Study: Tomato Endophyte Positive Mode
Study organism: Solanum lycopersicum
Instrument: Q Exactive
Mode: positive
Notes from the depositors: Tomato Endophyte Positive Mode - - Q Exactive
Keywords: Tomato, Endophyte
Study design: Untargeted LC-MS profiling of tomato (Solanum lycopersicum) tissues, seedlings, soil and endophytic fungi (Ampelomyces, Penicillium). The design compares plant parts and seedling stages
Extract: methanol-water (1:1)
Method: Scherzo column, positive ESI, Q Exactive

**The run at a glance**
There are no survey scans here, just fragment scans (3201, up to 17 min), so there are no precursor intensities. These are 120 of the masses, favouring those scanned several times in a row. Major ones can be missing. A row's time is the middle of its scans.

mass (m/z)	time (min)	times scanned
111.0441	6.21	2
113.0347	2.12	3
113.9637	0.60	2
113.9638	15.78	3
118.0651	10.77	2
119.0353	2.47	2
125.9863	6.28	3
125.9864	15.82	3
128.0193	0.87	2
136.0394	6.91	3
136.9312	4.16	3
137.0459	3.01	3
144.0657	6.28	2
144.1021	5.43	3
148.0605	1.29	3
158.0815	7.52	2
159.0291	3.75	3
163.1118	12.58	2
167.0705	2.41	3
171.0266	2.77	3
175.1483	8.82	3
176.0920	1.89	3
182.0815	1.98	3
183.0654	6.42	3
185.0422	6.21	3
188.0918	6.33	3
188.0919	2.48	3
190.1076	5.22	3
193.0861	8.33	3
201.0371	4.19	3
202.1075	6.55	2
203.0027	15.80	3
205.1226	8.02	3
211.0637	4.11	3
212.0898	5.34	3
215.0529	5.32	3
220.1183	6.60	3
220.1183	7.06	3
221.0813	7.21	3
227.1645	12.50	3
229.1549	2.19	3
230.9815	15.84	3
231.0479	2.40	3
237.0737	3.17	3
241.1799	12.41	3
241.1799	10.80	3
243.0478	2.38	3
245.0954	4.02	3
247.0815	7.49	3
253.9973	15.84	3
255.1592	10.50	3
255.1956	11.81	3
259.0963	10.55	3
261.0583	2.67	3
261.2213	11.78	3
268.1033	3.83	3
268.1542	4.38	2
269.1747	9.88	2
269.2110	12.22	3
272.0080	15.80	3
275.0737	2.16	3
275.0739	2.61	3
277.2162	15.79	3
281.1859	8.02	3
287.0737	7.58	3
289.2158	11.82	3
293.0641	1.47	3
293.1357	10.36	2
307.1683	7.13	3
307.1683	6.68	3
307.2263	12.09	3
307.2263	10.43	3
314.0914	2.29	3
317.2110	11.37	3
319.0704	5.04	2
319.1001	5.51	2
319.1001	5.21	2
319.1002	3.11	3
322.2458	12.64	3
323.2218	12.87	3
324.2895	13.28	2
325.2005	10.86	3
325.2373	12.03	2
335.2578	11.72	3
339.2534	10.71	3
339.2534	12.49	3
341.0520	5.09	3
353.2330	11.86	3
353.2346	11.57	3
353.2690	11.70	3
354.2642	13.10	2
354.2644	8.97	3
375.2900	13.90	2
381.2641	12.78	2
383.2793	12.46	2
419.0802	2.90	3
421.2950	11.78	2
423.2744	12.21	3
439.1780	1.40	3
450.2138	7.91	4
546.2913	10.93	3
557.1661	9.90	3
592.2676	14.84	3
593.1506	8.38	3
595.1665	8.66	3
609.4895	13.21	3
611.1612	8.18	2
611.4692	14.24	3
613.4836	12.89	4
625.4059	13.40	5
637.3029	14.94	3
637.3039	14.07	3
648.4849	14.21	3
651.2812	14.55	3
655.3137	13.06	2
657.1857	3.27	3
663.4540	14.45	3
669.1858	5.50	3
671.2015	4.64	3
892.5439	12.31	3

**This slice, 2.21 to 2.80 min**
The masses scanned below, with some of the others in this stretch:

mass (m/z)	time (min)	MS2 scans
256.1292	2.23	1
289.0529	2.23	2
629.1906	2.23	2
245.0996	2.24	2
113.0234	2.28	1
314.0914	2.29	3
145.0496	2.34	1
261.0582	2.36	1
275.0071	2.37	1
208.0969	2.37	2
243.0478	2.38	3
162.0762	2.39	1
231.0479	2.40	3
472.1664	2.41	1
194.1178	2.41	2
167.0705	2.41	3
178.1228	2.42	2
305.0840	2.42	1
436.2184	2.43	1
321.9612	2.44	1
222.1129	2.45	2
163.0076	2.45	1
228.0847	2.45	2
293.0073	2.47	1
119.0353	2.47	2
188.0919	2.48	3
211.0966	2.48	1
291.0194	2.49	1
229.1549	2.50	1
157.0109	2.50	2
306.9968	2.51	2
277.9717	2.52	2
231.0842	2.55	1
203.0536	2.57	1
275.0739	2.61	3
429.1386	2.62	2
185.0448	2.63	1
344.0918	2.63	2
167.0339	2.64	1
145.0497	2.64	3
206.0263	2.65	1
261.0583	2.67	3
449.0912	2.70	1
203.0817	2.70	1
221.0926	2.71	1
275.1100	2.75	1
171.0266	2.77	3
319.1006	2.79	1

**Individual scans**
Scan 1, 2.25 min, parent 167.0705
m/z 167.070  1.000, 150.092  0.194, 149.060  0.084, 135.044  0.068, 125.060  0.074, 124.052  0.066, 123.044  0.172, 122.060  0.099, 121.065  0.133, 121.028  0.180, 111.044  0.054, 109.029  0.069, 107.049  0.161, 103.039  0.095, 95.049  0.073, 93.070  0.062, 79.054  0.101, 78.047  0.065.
C9H11O3+; most likely C9H10O3 as [M+H]+. No structure assigned. (p = 0.73).
Fragment ions:
- 167.070: precursor
- 149.060: C9H9O2+ loss of H2O
- 135.044: C8H7O2+ loss of CH4O
- 125.060: C7H9O2+ loss of C2H2O
- 124.052: C7H8O2+•
- 123.044: C7H7O2+ loss of C2H4O
- 121.065: C8H9O+ loss of CH2O2
- 121.028: C7H5O2+ loss of C2H6O
- 111.044: C6H7O2+ loss of C3H4O
- 109.029: C6H5O2+ loss of C3H6O
- 107.049: C7H7O+ loss of C2H4O2
- 103.039: C4H7O3+ loss of C5H4
- 95.049: C6H7O+ loss of C3H4O2
- 93.070: C7H9+ loss of C2H2O3
- 79.054: C6H7+ loss of C3H4O3
- 78.047: C6H6+•

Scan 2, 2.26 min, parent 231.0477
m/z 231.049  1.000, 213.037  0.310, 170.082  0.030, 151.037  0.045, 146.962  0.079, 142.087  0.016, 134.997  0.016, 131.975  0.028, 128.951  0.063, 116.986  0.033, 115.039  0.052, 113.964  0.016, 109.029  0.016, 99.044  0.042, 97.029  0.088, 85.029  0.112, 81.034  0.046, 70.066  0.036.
Losses from the precursor: H2O to 213.037. Small ions: 115.039 C5H7O3+, 99.044 C5H7O2+, 85.029 C4H5O2+, 81.034 C5H5O+. Formula: undetermined. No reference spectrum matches.

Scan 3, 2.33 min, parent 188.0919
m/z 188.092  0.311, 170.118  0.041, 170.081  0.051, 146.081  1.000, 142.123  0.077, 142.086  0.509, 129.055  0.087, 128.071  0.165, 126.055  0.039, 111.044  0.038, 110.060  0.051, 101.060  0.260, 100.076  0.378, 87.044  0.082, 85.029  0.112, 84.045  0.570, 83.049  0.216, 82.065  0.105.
C8H14NO4+; most likely C8H13NO4 as [M+H]+. No structure assigned. (p = 0.92).
Possible structures for C8H13NO4 [M+H]+ (probability):
- 0.09 5-(acetamidomethyl)oxolane-2-carboxylic acid, CC(=O)NCC1CCC(C(=O)O)O1
- 0.04 6-acetamido-2-oxohexanoic acid, CC(=O)NCCCCC(=O)C(=O)O
- 0.87 not listed
Fragment ions:
- 188.092: precursor
- 170.081: C8H12NO3+ loss of H2O
- 146.081: C6H12NO3+ loss of C2H2O
- 142.086: C7H12NO2+ loss of CH2O2
- 129.055: C6H9O3+ loss of C2H5NO
- 128.071: C6H10NO2+ loss of C2H4O2
- 110.060: C6H8NO+ loss of C2H6O3
- 101.060: C5H9O2+ loss of C3H5NO2
- 100.076: C5H10NO+ loss of C3H4O3
- 87.044: C4H7O2+
- 85.029: C4H5O2+
- 84.045: C4H6NO+
- 83.049: C5H7O+
- 82.065: C5H8N+

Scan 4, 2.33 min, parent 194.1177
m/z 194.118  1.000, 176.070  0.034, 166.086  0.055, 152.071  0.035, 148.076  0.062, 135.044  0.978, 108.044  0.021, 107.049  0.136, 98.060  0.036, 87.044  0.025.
Ion formula C11H16NO2+; adduct and structure open. (p = 1.00).
Fragment ions:
- 194.118: precursor
- 166.086: C9H12NO2+ loss of C2H4
- 148.076: C9H10NO+ loss of C2H6O
- 135.044: C8H7O2+ loss of C3H9N
- 107.049: C7H7O+ loss of C4H9NO

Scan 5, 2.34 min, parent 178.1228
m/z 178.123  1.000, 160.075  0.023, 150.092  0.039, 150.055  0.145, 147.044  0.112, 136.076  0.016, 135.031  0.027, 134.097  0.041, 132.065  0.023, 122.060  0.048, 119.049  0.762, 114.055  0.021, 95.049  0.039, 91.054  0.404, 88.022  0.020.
Ion formula C11H16NO+; adduct and structure open. (p = 1.00).
Fragment ions:
- 178.123: precursor
- 150.092: C9H12NO+ loss of C2H4
- 134.097: C9H12N+ loss of C2H4O
- 122.060: C7H8NO+ loss of C4H8
- 119.049: C8H7O+ loss of C3H9N
- 95.049: C6H7O+ loss of C5H9N
- 91.054: C7H7+ loss of C4H9NO

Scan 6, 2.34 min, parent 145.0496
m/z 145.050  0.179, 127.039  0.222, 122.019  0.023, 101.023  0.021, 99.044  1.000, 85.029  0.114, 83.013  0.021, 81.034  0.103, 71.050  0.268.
Ion formula C6H9O4+; adduct and structure open. (p = 1.00).
Fragment ions:
- 145.050: precursor
- 127.039: C6H7O3+ loss of H2O
- 99.044: C5H7O2+ loss of CH2O2
- 85.029: C4H5O2+ loss of C2H4O2
- 81.034: C5H5O+ loss of CH2O2 + H2O
- 71.050: C4H7O+ loss of C2H2O3

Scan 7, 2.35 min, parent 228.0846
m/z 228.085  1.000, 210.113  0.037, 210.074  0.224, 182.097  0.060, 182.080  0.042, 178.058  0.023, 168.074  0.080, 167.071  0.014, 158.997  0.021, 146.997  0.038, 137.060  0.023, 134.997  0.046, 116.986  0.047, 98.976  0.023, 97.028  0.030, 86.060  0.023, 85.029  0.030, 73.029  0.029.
C8H15NNaO5+; most likely C8H15NO5 as [M+Na]+. No structure assigned. This scan alone may not settle the call. (p = 0.92).
Fragment ions:
- 228.085: precursor
- 210.074: C8H13NNaO4+ loss of H2O
- 182.080: C7H13NNaO3+ loss of CH2O2
- 137.060: C8H9O2+
- 97.028: C5H5O2+
- 86.060: C4H8NO+
- 85.029: C4H5O2+
- 73.029: C3H5O2+

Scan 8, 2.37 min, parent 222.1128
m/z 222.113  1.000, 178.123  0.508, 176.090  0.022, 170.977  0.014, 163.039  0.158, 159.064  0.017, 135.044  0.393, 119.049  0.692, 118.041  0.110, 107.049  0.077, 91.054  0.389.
Ion formula C12H16NO3+; adduct and structure open. (p = 1.00).
Fragment ions:
- 222.113: precursor
- 178.123: C11H16NO+ loss of CO2
- 163.039: C9H7O3+ loss of C3H9N
- 135.044: C8H7O2+ loss of C4H9NO
- 119.049: C8H7O+
- 118.041: C8H6O+•
- 107.049: C7H7O+
- 91.054: C7H7+

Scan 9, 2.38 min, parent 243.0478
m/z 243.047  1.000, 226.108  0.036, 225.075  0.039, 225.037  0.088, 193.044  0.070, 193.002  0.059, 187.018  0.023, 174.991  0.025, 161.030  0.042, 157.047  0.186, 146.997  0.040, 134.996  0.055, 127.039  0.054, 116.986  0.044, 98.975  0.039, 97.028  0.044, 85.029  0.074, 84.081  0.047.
Losses from the precursor: H2O to 225.037, C3H2O3 to 157.047. Small ions: 127.039 C6H7O3+, 97.028 C5H5O2+, 85.029 C4H5O2+. Formula: undetermined. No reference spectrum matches.

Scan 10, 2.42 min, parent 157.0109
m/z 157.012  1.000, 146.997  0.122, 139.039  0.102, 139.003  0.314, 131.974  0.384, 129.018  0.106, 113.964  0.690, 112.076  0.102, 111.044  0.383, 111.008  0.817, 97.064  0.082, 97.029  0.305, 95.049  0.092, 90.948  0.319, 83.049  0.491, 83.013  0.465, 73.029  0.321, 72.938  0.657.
Tentative composition C4H6NaO5+. This scan alone may not settle the call.

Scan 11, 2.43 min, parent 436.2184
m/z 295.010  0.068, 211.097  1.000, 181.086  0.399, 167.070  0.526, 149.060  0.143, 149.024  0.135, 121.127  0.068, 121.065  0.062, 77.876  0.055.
Candidate ion formulas, none certain: C19H34NO10+, score 0.76. If right, neutral C19H30O10, [M+NH4]+. If C19H34NO10+: fragment formulas: 211.097 C11H15O4+, 181.086 C10H13O3+, 167.070 C9H11O3+, 149.060 C9H9O2+, 149.024 C8H5O3+, 121.065 C8H9O+. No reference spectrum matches.

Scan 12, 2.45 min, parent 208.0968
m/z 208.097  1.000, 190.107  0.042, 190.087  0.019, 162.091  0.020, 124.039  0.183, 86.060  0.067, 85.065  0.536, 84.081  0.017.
C11H14NO3+; most likely C11H13NO3 as [M+H]+. No structure assigned. (p = 0.75).
Possible structures for C11H13NO3 [M+H]+ (probability):
- 0.17 thurfyl nicotinate, O=C(OCC1CCCO1)c1cccnc1
- 0.83 not listed
Fragment ions:
- 208.097: precursor
- 124.039: C6H6NO2+ loss of C5H8O
- 86.060: C4H8NO+
- 85.065: C5H9O+

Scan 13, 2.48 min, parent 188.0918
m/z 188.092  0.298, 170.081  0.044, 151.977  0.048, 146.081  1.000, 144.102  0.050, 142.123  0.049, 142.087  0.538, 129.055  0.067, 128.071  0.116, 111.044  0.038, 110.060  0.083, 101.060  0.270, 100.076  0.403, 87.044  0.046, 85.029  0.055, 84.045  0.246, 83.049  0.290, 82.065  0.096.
Ion formula C8H14NO4+; adduct and structure open. (p = 0.99).
Fragment ions:
- 188.092: precursor
- 170.081: C8H12NO3+ loss of H2O
- 146.081: C6H12NO3+ loss of C2H2O
- 144.102: C7H14NO2+ loss of CO2
- 142.087: C7H12NO2+ loss of CH2O2
- 129.055: C6H9O3+ loss of C2H5NO
- 128.071: C6H10NO2+ loss of C2H4O2
- 110.060: C6H8NO+ loss of C2H6O3
- 101.060: C5H9O2+ loss of C3H5NO2
- 100.076: C5H10NO+ loss of C3H4O3
- 87.044: C4H7O2+
- 85.029: C4H5O2+
- 84.045: C4H6NO+
- 83.049: C5H7O+
- 82.065: C5H8N+

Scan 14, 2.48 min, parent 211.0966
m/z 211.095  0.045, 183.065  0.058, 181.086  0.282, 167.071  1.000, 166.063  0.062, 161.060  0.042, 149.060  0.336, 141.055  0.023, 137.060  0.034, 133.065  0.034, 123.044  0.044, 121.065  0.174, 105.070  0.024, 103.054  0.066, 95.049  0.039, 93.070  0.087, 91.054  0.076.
Ion formula C11H15O4+; adduct and structure open. (p = 1.00).
Fragment ions:
- 211.095: precursor
- 183.065: C9H11O4+ loss of C2H4
- 181.086: C10H13O3+ loss of CH2O
- 167.071: C9H11O3+ loss of C2H4O
- 161.060: C10H9O2+
- 149.060: C9H9O2+ loss of C2H6O2
- 123.044: C7H7O2+ loss of C4H8O2
- 121.065: C8H9O+ loss of C3H6O3
- 103.054: C8H7+
- 93.070: C7H9+
- 91.054: C7H7+

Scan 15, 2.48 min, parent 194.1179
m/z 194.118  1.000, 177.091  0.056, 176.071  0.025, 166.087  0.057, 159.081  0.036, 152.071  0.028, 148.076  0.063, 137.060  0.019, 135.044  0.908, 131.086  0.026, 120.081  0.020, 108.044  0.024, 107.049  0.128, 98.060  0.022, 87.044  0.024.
Ion formula C11H16NO2+; adduct and structure open. (p = 0.99).
Fragment ions:
- 194.118: precursor
- 177.091: C11H13O2+ loss of NH3
- 166.087: C9H12NO2+ loss of C2H4
- 159.081: C11H11O+ loss of H2O + NH3
- 148.076: C9H10NO+ loss of C2H6O
- 135.044: C8H7O2+ loss of C3H9N
- 107.049: C7H7O+ loss of C4H9NO

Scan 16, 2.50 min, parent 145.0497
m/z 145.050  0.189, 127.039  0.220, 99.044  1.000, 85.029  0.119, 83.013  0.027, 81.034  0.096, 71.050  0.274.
Ion formula C6H9O4+; adduct and structure open. (p = 1.00).
Fragment ions:
- 145.050: precursor
- 127.039: C6H7O3+ loss of H2O
- 99.044: C5H7O2+ loss of CH2O2
- 85.029: C4H5O2+ loss of C2H4O2
- 81.034: C5H5O+ loss of CH2O2 + H2O
- 71.050: C4H7O+ loss of C2H2O3

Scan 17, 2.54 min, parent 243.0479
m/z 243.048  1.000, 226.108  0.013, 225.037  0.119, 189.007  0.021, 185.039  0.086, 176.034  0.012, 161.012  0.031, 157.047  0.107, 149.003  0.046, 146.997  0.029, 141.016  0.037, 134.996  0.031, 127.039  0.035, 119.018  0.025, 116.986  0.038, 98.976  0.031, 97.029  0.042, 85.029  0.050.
Tentative composition C8H12NaO7+. This scan alone may not settle the call. (p = 0.77).
Fragment ions:
- 243.048: precursor
- 225.037: C8H10NaO6+ loss of H2O
- 157.047: C5H10NaO4+ loss of C3H2O3
- 141.016: C4H6NaO4+
- 127.039: C6H7O3+
- 97.029: C5H5O2+
- 85.029: C4H5O2+

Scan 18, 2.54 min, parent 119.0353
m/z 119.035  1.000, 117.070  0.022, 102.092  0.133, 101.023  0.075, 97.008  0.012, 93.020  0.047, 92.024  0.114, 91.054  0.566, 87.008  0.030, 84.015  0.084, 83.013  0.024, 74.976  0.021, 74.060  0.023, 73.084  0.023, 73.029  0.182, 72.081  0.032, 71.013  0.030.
Ion formula C5H3N4+; adduct and structure open. This scan alone may not settle the call.

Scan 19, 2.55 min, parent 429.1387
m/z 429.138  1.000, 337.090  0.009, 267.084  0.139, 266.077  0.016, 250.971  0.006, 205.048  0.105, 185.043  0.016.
[M+Na]+ of C17H26O11; a weak lead is COc1cc(C(O)C(O)CO)cc(OC)c1OC1OC(CO)C(O)C(O)C1O or something close to it. (p = 0.69).
Fragment ions:
- 429.138: precursor
- 337.090: C14H18NaO8+ loss of C3H8O3
- 267.084: C11H16NaO6+
- 266.077: C11H15NaO6+•
- 205.048: C9H10NaO4+
- 185.043: C6H10NaO5+

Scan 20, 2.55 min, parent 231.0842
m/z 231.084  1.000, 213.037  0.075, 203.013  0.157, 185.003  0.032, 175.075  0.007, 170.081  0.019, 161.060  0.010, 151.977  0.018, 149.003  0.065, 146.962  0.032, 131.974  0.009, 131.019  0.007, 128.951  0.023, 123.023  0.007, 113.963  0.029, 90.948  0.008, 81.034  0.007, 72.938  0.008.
Tentative composition C8H16NaO6+.

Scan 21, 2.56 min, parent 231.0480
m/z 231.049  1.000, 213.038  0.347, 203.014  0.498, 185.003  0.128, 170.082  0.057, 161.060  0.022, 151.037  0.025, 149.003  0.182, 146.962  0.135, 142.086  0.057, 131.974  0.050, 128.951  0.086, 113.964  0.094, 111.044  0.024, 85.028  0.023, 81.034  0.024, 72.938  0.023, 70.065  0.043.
Tentative composition C7H12NaO7+. This scan alone may not settle the call.

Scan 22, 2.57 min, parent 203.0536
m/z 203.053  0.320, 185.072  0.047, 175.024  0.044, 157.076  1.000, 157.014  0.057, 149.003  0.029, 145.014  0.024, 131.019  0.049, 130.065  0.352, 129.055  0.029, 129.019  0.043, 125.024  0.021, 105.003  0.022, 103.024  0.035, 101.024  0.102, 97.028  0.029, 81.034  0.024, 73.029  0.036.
Small ions: 157.076 C10H9N2+, 157.014 C6H5O5+, 101.024 C4H5O3+. Formula: undetermined. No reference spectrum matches.

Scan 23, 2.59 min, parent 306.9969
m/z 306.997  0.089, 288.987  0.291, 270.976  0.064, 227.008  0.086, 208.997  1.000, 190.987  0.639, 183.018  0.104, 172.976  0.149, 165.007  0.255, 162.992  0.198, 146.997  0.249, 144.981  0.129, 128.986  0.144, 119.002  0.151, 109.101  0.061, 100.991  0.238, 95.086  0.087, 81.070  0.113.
Likely calcium adduct ion: CaC8H11O10+. (p = 0.92)

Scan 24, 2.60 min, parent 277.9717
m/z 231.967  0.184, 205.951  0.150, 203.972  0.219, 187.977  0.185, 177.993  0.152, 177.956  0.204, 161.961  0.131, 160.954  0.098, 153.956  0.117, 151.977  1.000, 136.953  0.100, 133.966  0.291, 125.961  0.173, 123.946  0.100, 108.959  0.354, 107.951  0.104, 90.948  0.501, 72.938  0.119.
Likely inorganic or metal-containing ion. (p = 0.80)

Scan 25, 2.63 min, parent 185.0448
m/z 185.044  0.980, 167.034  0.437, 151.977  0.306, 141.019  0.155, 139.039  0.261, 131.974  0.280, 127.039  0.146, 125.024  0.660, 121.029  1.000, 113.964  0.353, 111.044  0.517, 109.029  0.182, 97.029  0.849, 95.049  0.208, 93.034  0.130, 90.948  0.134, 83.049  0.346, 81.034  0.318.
Ion formula C8H9O5+; adduct and structure open. (p = 0.99).
Fragment ions:
- 185.044: precursor
- 167.034: C8H7O4+ loss of H2O
- 141.019: C6H5O4+ loss of C2H4O
- 139.039: C7H7O3+ loss of CH2O2
- 127.039: C6H7O3+ loss of C2H2O2
- 125.024: C6H5O3+ loss of C2H4O2
- 121.029: C7H5O2+ loss of CH2O2 + H2O
- 111.044: C6H7O2+ loss of C2H2O3
- 109.029: C6H5O2+ loss of C2H4O3
- 97.029: C5H5O2+ loss of C3H4O3
- 95.049: C6H7O+ loss of C2H2O4
- 93.034: C6H5O+ loss of C2H4O4
- 83.049: C5H7O+
- 81.034: C5H5O+

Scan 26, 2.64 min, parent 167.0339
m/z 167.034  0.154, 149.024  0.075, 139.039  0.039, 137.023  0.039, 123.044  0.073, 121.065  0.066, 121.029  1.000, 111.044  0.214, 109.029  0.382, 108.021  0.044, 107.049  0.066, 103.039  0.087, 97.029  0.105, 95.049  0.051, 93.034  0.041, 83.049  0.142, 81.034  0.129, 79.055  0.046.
Ion formula C8H7O4+; adduct and structure open. (p = 0.99).
Fragment ions:
- 167.034: precursor
- 149.024: C8H5O3+ loss of H2O
- 123.044: C7H7O2+ loss of CO2
- 121.029: C7H5O2+ loss of CH2O2
- 111.044: C6H7O2+ loss of C2O2
- 109.029: C6H5O2+ loss of C2H2O2
- 97.029: C5H5O2+ loss of C3H2O2
- 95.049: C6H7O+ loss of C2O3
- 93.034: C6H5O+ loss of C2H2O3
- 83.049: C5H7O+ loss of C3O3
- 81.034: C5H5O+ loss of C3H2O3
- 79.055: C6H7+ loss of C2O4

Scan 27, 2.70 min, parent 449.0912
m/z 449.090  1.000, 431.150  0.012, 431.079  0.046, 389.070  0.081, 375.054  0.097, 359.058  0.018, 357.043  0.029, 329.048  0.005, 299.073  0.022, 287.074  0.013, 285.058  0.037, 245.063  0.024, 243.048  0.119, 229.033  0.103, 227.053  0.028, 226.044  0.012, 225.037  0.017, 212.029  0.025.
Tentative composition C15H22NaO14+. (p = 0.70).
Fragment ions:
- 449.090: precursor
- 431.079: C15H20NaO13+ loss of H2O
- 389.070: C13H18NaO12+ loss of C2H4O2
- 375.054: C12H16NaO12+ loss of C3H6O2
- 359.058: C12H16NaO11+ loss of C3H6O3
- 357.043: C12H14NaO11+ loss of C3H8O3
- 329.048: C11H14NaO10+
- 299.073: C11H16NaO8+
- 287.074: C10H16NaO8+
- 285.058: C10H14NaO8+
- 245.063: C8H14NaO7+
- 243.048: C8H12NaO7+
- 229.033: C7H10NaO7+
- 227.053: C8H12NaO6+
- 225.037: C8H10NaO6+

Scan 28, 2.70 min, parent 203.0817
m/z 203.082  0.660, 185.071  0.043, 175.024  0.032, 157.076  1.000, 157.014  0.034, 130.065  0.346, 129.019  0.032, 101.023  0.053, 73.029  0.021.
Ion formula C11H11N2O2+; adduct and structure open. (p = 1.00).
Possible structures for C11H10N2O2 [M+H]+ (probability):
- 0.10 Imino-tryptophan, N=C(Cc1c[nH]c2ccccc12)C(=O)O
- 0.90 not listed
Fragment ions:
- 203.082: precursor
- 185.071: C11H9N2O+ loss of H2O
- 157.076: C10H9N2+ loss of CH2O2
- 130.065: C9H8N+ loss of C2H3NO2

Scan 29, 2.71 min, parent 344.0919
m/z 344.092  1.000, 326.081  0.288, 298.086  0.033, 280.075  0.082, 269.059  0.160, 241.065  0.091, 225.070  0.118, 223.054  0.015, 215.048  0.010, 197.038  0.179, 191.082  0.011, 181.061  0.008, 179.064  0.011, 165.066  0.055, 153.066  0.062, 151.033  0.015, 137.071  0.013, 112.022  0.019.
C13H18N3O6S+; most likely C13H17N3O6S as [M+H]+. No structure assigned. (p = 0.72).
Fragment ions:
- 344.092: precursor
- 326.081: C13H16N3O5S+ loss of H2O
- 298.086: C12H16N3O4S+ loss of CH2O2
- 280.075: C12H14N3O3S+ loss of CH2O2 + H2O
- 269.059: C11H13N2O4S+ loss of C2H5NO2
- 241.065: C10H13N2O3S+
- 225.070: C10H13N2O2S+
- 223.054: C10H11N2O2S+
- 197.038: C8H9N2O2S+
- 165.066: C8H9N2O2+
- 153.066: C7H9N2O2+
- 151.033: C7H7N2S+
- 137.071: C7H9N2O+
- 112.022: C5H6NS+

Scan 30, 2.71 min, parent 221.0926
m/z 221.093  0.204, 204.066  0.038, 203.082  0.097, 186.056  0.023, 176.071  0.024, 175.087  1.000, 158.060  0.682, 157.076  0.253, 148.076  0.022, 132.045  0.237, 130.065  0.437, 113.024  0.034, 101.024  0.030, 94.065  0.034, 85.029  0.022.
C11H13N2O3+; most likely C11H12N2O3 as [M+H]+. No structure assigned. (p = 0.96).
Possible structures for C11H12N2O3 [M+H]+ (probability):
- 0.38 Oxindolylalanine, NC(CC1C(=O)Nc2ccccc21)C(=O)O
- 0.04 O=C(O)C1CC2c3ccccc3NOC2N1
- 0.04 2-(3-amino-2-oxo-3,4-dihydro-1H-quinolin-4-yl)acetic acid, NC1C(=O)Nc2ccccc2C1CC(=O)O
- 0.03 O=C(O)C1CC2(O)c3ccccc3NC2N1
- 0.51 not listed
Fragment ions:
- 221.093: precursor
- 203.082: C11H11N2O2+ loss of H2O
- 175.087: C10H11N2O+ loss of CH2O2
- 158.060: C10H8NO+ loss of CH5NO2
- 157.076: C10H9N2+ loss of CH2O2 + H2O
- 132.045: C8H6NO+ loss of C3H7NO2
- 130.065: C9H8N+ loss of C2H5NO3

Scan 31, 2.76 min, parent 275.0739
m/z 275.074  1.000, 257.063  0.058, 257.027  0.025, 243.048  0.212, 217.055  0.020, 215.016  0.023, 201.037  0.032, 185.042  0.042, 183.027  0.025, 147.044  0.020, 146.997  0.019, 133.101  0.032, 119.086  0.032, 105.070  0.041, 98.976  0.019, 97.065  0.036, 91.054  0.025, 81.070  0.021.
Tentative composition C9H16NaO8+. (p = 0.51).
Fragment ions:
- 275.074: precursor
- 257.063: C9H14NaO7+ loss of H2O
- 243.048: C8H12NaO7+ loss of CH4O
- 215.016: C6H8NaO7+ loss of C3H8O
- 201.037: C6H10NaO6+ loss of C3H6O2
- 185.042: C6H10NaO5+ loss of C3H6O3
- 183.027: C6H8NaO5+ loss of C3H8O3
- 147.044: C9H7O2+
- 105.070: C8H9+
- 97.065: C6H9O+
- 91.054: C7H7+
- 81.070: C6H9+

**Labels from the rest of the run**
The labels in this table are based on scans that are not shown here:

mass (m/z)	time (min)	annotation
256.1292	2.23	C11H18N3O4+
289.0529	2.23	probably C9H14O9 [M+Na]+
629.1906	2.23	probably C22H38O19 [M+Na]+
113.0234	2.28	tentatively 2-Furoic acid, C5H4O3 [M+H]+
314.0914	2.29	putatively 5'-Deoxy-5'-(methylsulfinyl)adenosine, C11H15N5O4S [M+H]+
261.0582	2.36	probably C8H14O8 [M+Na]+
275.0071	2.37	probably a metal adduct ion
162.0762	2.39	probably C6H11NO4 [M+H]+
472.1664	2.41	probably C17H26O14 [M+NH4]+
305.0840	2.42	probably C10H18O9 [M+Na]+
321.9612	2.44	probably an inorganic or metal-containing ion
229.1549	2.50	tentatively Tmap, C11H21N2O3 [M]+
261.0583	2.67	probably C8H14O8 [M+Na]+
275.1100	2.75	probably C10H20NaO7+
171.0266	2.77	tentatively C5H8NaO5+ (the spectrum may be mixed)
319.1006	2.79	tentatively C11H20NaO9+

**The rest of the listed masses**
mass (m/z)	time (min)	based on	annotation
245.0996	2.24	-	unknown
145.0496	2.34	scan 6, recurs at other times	C6H9O4+ (perhaps background, or a peak's tail)
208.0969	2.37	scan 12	probably C11H13NO3 [M+H]+
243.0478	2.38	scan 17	tentatively C8H12NaO7+
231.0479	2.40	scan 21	tentatively C7H12NaO7+
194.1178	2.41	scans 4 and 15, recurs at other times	C11H16NO2+ (perhaps background, or a peak's tail)
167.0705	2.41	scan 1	probably C9H10O3 [M+H]+
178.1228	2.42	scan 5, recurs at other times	C11H16NO+ (perhaps background, or a peak's tail)
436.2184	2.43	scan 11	unknown
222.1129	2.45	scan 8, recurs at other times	C12H16NO3+ (perhaps background, or a peak's tail)
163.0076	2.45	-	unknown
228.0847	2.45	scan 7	probably C8H15NO5 [M+Na]+
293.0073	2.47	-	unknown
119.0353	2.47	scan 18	probably C5H3N4+
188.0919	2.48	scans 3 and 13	probably C8H13NO4 [M+H]+
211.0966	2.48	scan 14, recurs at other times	C11H15O4+ (perhaps background, or a peak's tail)
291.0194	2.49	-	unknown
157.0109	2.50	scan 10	tentatively C4H6NaO5+
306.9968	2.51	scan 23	probably a calcium adduct ion
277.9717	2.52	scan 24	probably an inorganic or metal-containing ion
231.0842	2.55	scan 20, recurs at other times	tentatively C8H16NaO6+ (perhaps background, or a peak's tail)
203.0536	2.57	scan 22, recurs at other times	unknown (perhaps background, or a peak's tail)
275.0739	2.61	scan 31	tentatively C9H16NaO8+
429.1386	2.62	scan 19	tentatively COc1cc(C(O)C(O)CO)cc(OC)c1OC1OC(CO)C(O)C(O)C1O or an isomer, C17H26O11 [M+Na]+
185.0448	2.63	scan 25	C8H9O5+
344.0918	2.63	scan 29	probably C13H17N3O6S [M+H]+
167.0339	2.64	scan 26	C8H7O4+
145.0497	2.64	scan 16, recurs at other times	C6H9O4+ (perhaps background, or a peak's tail)
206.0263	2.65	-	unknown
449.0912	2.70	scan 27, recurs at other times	tentatively C15H22NaO14+ (perhaps background, or a peak's tail)
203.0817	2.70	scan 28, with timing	probably [M+H-H2O]+ of the molecule that gives 221.0926 (C11H12N2O3)
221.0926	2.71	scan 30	probably C11H12N2O3 [M+H]+

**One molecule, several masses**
- At 2.71 min, 2 masses probably come from one molecule, C11H12N2O3: 221.0926 [M+H]+ and 203.0817 [M+H-H2O]+.